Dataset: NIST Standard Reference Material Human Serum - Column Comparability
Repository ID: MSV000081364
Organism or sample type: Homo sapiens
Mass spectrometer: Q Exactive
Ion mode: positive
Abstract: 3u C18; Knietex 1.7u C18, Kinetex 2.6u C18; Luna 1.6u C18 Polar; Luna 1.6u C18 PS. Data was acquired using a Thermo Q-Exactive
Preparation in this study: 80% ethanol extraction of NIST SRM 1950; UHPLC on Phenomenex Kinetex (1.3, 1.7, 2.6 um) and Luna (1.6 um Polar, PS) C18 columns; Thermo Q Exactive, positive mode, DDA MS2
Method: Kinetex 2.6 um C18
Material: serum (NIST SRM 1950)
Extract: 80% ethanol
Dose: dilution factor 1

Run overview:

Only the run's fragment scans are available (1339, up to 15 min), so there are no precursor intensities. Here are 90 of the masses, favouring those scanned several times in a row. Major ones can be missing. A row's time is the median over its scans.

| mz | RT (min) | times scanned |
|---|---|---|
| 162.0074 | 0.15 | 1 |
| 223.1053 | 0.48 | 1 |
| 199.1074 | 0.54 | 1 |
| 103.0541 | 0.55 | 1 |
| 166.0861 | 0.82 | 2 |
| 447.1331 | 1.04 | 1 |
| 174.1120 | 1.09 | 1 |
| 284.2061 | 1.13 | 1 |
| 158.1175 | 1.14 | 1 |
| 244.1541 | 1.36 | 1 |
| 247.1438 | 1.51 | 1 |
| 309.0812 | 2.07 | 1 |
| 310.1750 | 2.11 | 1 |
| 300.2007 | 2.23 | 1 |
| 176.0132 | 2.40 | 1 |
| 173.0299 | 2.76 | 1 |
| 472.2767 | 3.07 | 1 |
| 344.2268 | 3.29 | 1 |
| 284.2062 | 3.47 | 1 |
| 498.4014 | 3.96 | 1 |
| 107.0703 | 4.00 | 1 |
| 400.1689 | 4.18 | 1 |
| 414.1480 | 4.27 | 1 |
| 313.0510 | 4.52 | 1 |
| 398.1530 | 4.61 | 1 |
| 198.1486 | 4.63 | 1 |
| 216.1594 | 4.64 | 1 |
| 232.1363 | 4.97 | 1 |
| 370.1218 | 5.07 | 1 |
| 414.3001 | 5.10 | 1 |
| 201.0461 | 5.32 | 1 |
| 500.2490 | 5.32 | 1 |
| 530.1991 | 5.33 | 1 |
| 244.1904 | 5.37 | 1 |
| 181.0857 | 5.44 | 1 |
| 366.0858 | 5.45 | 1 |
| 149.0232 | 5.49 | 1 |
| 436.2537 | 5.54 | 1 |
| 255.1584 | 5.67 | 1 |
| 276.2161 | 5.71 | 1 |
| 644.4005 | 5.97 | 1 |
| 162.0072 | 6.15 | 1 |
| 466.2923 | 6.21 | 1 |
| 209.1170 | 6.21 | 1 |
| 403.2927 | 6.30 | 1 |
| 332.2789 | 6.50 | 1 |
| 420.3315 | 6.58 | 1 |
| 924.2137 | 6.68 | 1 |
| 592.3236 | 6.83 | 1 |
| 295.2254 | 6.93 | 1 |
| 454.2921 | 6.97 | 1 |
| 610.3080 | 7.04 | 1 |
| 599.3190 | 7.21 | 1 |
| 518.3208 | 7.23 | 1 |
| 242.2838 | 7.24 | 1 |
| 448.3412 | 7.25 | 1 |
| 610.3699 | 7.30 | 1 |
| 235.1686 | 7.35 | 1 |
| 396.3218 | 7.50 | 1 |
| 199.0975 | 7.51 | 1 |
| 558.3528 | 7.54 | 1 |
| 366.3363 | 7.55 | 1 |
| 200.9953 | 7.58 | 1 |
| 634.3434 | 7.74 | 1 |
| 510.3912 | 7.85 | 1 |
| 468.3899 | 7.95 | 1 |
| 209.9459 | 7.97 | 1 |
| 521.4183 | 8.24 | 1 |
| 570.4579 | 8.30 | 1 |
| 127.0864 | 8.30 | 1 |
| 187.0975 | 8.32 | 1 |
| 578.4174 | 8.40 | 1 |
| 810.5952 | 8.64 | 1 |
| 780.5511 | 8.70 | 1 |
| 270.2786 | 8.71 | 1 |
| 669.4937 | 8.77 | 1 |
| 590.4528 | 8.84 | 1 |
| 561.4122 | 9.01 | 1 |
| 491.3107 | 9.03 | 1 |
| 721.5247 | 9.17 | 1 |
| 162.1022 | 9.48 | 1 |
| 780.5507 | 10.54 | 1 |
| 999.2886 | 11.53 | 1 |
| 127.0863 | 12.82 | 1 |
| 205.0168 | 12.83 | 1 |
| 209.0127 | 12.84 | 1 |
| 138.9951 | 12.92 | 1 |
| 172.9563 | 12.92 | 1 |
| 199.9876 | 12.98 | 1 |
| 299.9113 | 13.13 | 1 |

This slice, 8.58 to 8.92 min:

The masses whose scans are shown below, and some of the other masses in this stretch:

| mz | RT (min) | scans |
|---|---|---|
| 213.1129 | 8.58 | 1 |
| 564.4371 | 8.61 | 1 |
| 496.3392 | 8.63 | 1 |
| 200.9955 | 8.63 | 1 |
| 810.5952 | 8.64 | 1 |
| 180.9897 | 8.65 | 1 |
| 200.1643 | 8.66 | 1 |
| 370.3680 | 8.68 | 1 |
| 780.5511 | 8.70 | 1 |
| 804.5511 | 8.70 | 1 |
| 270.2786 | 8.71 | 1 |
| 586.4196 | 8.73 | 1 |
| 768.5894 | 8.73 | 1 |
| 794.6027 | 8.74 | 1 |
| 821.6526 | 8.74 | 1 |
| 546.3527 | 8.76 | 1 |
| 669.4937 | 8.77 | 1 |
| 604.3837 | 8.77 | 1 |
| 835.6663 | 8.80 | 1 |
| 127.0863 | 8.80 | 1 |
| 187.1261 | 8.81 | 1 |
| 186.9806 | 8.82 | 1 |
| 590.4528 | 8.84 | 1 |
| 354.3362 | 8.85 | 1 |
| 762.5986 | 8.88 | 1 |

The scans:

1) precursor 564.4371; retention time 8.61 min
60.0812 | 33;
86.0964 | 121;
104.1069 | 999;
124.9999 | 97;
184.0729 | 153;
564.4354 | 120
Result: C30H63NO6P+; most likely C30H62NO6P as [M+H]+. No structure assigned.
Peak formulas, by exact mass: m/z 564.4354 C30H63NO6P+ precursor; m/z 184.0729 C5H15NO4P+; m/z 124.9999 C2H6O4P+; m/z 104.1069 C5H14NO+; m/z 86.0964 C5H12N+

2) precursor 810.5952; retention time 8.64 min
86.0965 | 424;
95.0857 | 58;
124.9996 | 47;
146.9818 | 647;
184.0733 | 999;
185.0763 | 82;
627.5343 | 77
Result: Fragments with one fitting formula: 95.0857 C7H11+, 86.0965 C5H12N+.

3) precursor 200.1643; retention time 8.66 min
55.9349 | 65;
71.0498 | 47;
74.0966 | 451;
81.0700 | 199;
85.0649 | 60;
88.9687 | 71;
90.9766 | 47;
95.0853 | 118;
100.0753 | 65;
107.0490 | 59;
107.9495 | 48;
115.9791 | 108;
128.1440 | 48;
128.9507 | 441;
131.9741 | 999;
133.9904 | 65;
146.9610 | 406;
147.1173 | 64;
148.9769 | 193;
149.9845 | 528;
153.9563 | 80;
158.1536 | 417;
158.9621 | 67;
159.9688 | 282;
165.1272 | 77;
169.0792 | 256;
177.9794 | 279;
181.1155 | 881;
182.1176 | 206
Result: C11H22NO2+; most likely C11H21NO2 as [M+H]+. No structure assigned. Some main peaks are unassigned, so the spectrum may be mixed.

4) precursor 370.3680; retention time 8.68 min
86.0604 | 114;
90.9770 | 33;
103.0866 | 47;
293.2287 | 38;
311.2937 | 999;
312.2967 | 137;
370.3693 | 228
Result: Likely Choline stearate, CCCCCCCCCCCCCCCCCC(=O)OCC[N+](C)(C)C or a close isomer (C23H48NO2, [M]+).
Peak formulas, by exact mass: m/z 370.3693 C23H48NO2+ precursor; m/z 311.2937 C20H39O2+ (C3H9N lost); m/z 86.0604 C4H8NO+

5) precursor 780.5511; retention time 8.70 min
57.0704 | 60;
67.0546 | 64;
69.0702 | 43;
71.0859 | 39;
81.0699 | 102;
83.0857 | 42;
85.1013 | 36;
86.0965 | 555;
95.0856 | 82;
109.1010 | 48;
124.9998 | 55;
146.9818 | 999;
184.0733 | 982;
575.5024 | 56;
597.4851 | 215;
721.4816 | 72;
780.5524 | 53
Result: Best ion formula, uncertain: C44H79NO8P+. Class: Glycerophospholipids.
Peak formulas, by exact mass: m/z 780.5524 C44H79NO8P+ precursor; m/z 721.4816 C41H70O8P+ (C3H9N lost); m/z 575.5024 C37H67O4+; m/z 184.0733 C5H15NO4P+; m/z 124.9998 C2H6O4P+; m/z 109.1010 C8H13+; m/z 95.0856 C7H11+; m/z 86.0965 C5H12N+; m/z 83.0857 C6H11+; m/z 81.0699 C6H9+; m/z 69.0702 C5H9+; m/z 67.0546 C5H7+; m/z 57.0704 C4H9+

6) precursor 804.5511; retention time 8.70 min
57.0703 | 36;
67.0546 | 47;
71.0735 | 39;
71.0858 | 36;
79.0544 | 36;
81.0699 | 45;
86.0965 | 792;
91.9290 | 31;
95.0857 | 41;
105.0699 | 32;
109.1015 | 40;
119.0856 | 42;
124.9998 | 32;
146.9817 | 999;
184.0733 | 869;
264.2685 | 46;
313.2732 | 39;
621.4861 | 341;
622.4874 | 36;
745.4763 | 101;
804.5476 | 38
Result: C44H80NNaO8P+; most likely C44H80NO8P as [M+Na]+. No structure assigned. Class: Glycerophospholipids.
Peak formulas, by exact mass: m/z 804.5476 C44H80NNaO8P+ precursor; m/z 745.4763 C41H71NaO8P+ (C3H9N lost); m/z 264.2685 C18H34N+; m/z 146.9817 C2H5NaO4P+; m/z 119.0856 C9H11+; m/z 95.0857 C7H11+; m/z 86.0965 C5H12N+; m/z 81.0699 C6H9+; m/z 67.0546 C5H7+

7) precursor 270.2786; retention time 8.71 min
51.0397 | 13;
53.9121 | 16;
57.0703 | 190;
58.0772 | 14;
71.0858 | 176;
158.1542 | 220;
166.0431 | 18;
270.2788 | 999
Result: C17H36NO+; most likely C17H35NO as [M+H]+. No structure assigned.
Peak formulas, by exact mass: m/z 270.2788 C17H36NO+ precursor; m/z 158.1542 C9H20NO+; m/z 71.0858 C5H11+; m/z 57.0703 C4H9+
Ranked candidates for C17H35NO [M+H]+: N,N-bis(2-ethylhexyl)formamide, CCCCC(CC)CN(C=O)CC(CC)CCCC, p=28%; N,N-dioctylformamide, CCCCCCCCN(C=O)CCCCCCCC, p=6%; N-octylnonanamide, CCCCCCCCNC(=O)CCCCCCCC, p=4%; other, p=62%

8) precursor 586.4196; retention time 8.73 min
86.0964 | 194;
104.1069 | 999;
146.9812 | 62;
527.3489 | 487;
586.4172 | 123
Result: Probably LPC O-22:1, C30H62NO6P, as [M+Na]+.
Peak formulas, by exact mass: m/z 586.4172 C30H62NNaO6P+ precursor; m/z 527.3489 C27H53NaO6P+ (C3H9N lost); m/z 146.9812 C2H5NaO4P+; m/z 104.1069 C5H14NO+; m/z 86.0964 C5H12N+

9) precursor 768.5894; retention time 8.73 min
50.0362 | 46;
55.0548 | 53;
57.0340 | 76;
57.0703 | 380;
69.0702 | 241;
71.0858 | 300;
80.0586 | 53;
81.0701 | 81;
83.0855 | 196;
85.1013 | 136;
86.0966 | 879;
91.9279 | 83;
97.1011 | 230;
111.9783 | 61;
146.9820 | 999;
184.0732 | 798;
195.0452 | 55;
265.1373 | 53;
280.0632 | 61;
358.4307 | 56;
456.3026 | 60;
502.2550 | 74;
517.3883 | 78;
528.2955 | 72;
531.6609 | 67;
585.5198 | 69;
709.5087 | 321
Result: Best ion formula, uncertain: C42H84NNaO7P+.
Peak formulas, by exact mass: m/z 585.5198 C37H70NaO3+; m/z 146.9820 C2H5NaO4P+; m/z 97.1011 C7H13+; m/z 86.0966 C5H12N+; m/z 85.1013 C6H13+; m/z 83.0855 C6H11+; m/z 81.0701 C6H9+; m/z 71.0858 C5H11+; m/z 69.0702 C5H9+; m/z 57.0703 C4H9+; m/z 57.0340 C3H5O+; m/z 55.0548 C4H7+

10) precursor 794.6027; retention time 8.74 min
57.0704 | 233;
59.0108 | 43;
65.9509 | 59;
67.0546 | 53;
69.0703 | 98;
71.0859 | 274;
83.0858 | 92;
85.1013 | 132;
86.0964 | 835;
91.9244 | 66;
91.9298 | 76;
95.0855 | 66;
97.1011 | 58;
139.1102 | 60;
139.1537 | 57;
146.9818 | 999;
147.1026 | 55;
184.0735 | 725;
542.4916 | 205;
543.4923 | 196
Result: Fragments with one fitting formula: 97.1011 C7H13+, 95.0855 C7H11+, 86.0964 C5H12N+, 85.1013 C6H13+, 83.0858 C6H11+, 71.0859 C5H11+, 69.0703 C5H9+, 67.0546 C5H7+, 57.0704 C4H9+.

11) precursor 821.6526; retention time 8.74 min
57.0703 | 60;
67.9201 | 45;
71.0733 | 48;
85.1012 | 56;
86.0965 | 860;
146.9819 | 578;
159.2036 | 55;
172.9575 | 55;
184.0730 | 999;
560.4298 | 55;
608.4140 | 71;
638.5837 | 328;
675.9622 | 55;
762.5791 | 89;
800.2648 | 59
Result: Composition C46H91N2NaO6P+; not identified further.
Peak formulas, by exact mass: m/z 762.5791 C43H82NNaO6P+ (C3H9N lost); m/z 638.5837 C41H77NNaO2+; m/z 146.9819 C2H5NaO4P+; m/z 86.0965 C5H12N+; m/z 85.1012 C6H13+; m/z 57.0703 C4H9+

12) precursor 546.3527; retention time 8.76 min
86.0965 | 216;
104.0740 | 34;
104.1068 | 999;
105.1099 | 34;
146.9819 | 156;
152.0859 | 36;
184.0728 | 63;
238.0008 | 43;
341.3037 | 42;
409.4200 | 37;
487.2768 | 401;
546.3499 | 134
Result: C26H54NNaO7P+; most likely C26H54NO7P as [M+Na]+. No structure assigned.
Peak formulas, by exact mass: m/z 546.3499 C26H54NNaO7P+ precursor; m/z 341.3037 C21H41O3+; m/z 146.9819 C2H5NaO4P+; m/z 104.1068 C5H14NO+; m/z 86.0965 C5H12N+

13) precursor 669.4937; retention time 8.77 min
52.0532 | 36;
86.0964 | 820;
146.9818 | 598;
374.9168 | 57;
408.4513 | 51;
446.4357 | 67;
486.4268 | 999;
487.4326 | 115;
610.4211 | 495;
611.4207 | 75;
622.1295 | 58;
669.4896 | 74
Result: Best ion formula, uncertain: C35H71N2NaO6P+.
Peak formulas, by exact mass: m/z 669.4896 C35H71N2NaO6P+ precursor; m/z 610.4211 C32H62NNaO6P+ (C3H9N lost); m/z 486.4268 C30H57NNaO2+; m/z 446.4357 C30H56NO+; m/z 146.9818 C2H5NaO4P+; m/z 86.0964 C5H12N+

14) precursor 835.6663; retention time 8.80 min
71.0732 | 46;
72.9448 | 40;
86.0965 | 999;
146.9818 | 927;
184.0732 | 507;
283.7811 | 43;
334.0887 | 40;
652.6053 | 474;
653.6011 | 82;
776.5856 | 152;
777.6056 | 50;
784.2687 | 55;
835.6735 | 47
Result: C47H93N2NaO6P+; most likely C47H93N2O6P as [M+Na]+. No structure assigned. Class: Sphingolipids.
Peak formulas, by exact mass: m/z 835.6735 C47H93N2NaO6P+ precursor; m/z 146.9818 C2H5NaO4P+; m/z 86.0965 C5H12N+

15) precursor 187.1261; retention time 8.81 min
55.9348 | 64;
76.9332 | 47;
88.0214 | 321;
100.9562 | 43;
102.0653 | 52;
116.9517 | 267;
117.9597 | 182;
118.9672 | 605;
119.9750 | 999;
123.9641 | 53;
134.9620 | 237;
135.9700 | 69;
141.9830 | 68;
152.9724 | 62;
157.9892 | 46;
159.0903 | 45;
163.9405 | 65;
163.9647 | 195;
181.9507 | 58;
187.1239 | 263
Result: Reads as inorganic or metal-containing ion. A better scan would help confirm this.

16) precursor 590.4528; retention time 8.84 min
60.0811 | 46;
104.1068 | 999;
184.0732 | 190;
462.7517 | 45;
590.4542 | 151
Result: Probably LPC O-24:2, C32H64NO6P, as [M+H]+.
Peak formulas, by exact mass: m/z 590.4542 C32H65NO6P+ precursor; m/z 184.0732 C5H15NO4P+; m/z 104.1068 C5H14NO+; m/z 60.0811 C3H10N+

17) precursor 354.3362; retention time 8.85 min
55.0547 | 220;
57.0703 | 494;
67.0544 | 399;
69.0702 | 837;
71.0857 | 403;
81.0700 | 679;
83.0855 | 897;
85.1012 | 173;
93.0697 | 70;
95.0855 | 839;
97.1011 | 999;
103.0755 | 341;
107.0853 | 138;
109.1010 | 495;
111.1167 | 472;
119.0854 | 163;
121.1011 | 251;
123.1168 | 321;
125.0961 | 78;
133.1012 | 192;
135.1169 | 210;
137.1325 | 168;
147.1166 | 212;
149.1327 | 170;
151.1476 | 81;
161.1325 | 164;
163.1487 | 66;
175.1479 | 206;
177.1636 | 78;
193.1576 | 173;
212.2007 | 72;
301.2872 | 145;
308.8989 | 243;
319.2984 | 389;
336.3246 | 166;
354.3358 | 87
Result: Level 3: related to FA 22:1 amide, with +O (+15.9949 Da). So [M+H]+ of C22H43NO2. Treat the relationship as a lead only.
Peak formulas, by exact mass: m/z 354.3358 C22H44NO2+ precursor; m/z 319.2984 C22H39O+ (H2O + NH3 lost); m/z 212.2007 C13H26NO+; m/z 193.1576 C13H21O+; m/z 177.1636 C13H21+; m/z 163.1487 C12H19+; m/z 149.1327 C11H17+; m/z 137.1325 C10H17+; m/z 135.1169 C10H15+; m/z 125.0961 C8H13O+; m/z 123.1168 C9H15+; m/z 121.1011 C9H13+; m/z 111.1167 C8H15+; m/z 109.1010 C8H13+; m/z 107.0853 C8H11+; m/z 97.1011 C7H13+; m/z 95.0855 C7H11+; m/z 93.0697 C7H9+; m/z 85.1012 C6H13+; m/z 83.0855 C6H11+; m/z 81.0700 C6H9+; m/z 71.0857 C5H11+; m/z 69.0702 C5H9+; m/z 67.0544 C5H7+; m/z 57.0703 C4H9+; m/z 55.0547 C4H7+

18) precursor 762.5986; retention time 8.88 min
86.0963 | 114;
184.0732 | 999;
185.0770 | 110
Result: PC 34:0, C42H84NO8P, [M+H]+; phosphatidylcholine by its class-specific fragments.
Peak formulas, by exact mass: m/z 184.0732 C5H15NO4P+; m/z 86.0963 C5H12N+

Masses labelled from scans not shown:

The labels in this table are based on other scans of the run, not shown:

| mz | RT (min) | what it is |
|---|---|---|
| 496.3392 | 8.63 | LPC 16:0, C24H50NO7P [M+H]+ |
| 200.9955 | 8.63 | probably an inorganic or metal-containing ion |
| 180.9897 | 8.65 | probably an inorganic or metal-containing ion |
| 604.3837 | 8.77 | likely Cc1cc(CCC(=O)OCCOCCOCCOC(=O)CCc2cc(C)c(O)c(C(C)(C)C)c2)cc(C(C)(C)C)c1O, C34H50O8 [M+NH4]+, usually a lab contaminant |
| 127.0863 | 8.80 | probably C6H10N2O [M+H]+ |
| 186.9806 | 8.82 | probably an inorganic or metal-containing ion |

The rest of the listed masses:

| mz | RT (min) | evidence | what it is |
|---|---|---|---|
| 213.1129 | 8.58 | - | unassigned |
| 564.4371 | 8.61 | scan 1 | probably C30H62NO6P [M+H]+ |
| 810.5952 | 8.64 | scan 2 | unassigned |
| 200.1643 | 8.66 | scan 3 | probably C11H21NO2 [M+H]+ (the spectrum may be mixed) |
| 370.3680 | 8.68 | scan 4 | likely Choline stearate or an isomer, C23H48NO2 [M]+ |
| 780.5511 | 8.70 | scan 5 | tentatively C44H79NO8P+ |
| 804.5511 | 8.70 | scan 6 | probably C44H80NO8P [M+Na]+ |
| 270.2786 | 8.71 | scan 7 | probably C17H35NO [M+H]+ |
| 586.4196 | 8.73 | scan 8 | likely LPC O-22:1, C30H62NO6P [M+Na]+ |
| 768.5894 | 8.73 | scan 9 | tentatively C42H84NNaO7P+ |
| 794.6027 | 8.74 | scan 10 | unassigned |
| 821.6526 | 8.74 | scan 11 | C46H91N2NaO6P+ |
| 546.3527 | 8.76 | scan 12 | probably C26H54NO7P [M+Na]+ |
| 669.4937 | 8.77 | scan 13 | tentatively C35H71N2NaO6P+ |
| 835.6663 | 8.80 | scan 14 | probably C47H93N2O6P [M+Na]+ |
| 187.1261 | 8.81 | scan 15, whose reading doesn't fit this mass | unassigned |
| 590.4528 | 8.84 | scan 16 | likely LPC O-24:2, C32H64NO6P [M+H]+ |
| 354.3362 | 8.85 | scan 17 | probably C22H43NO2 [M+H]+ |
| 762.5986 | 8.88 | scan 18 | PC 34:0, C42H84NO8P [M+H]+ |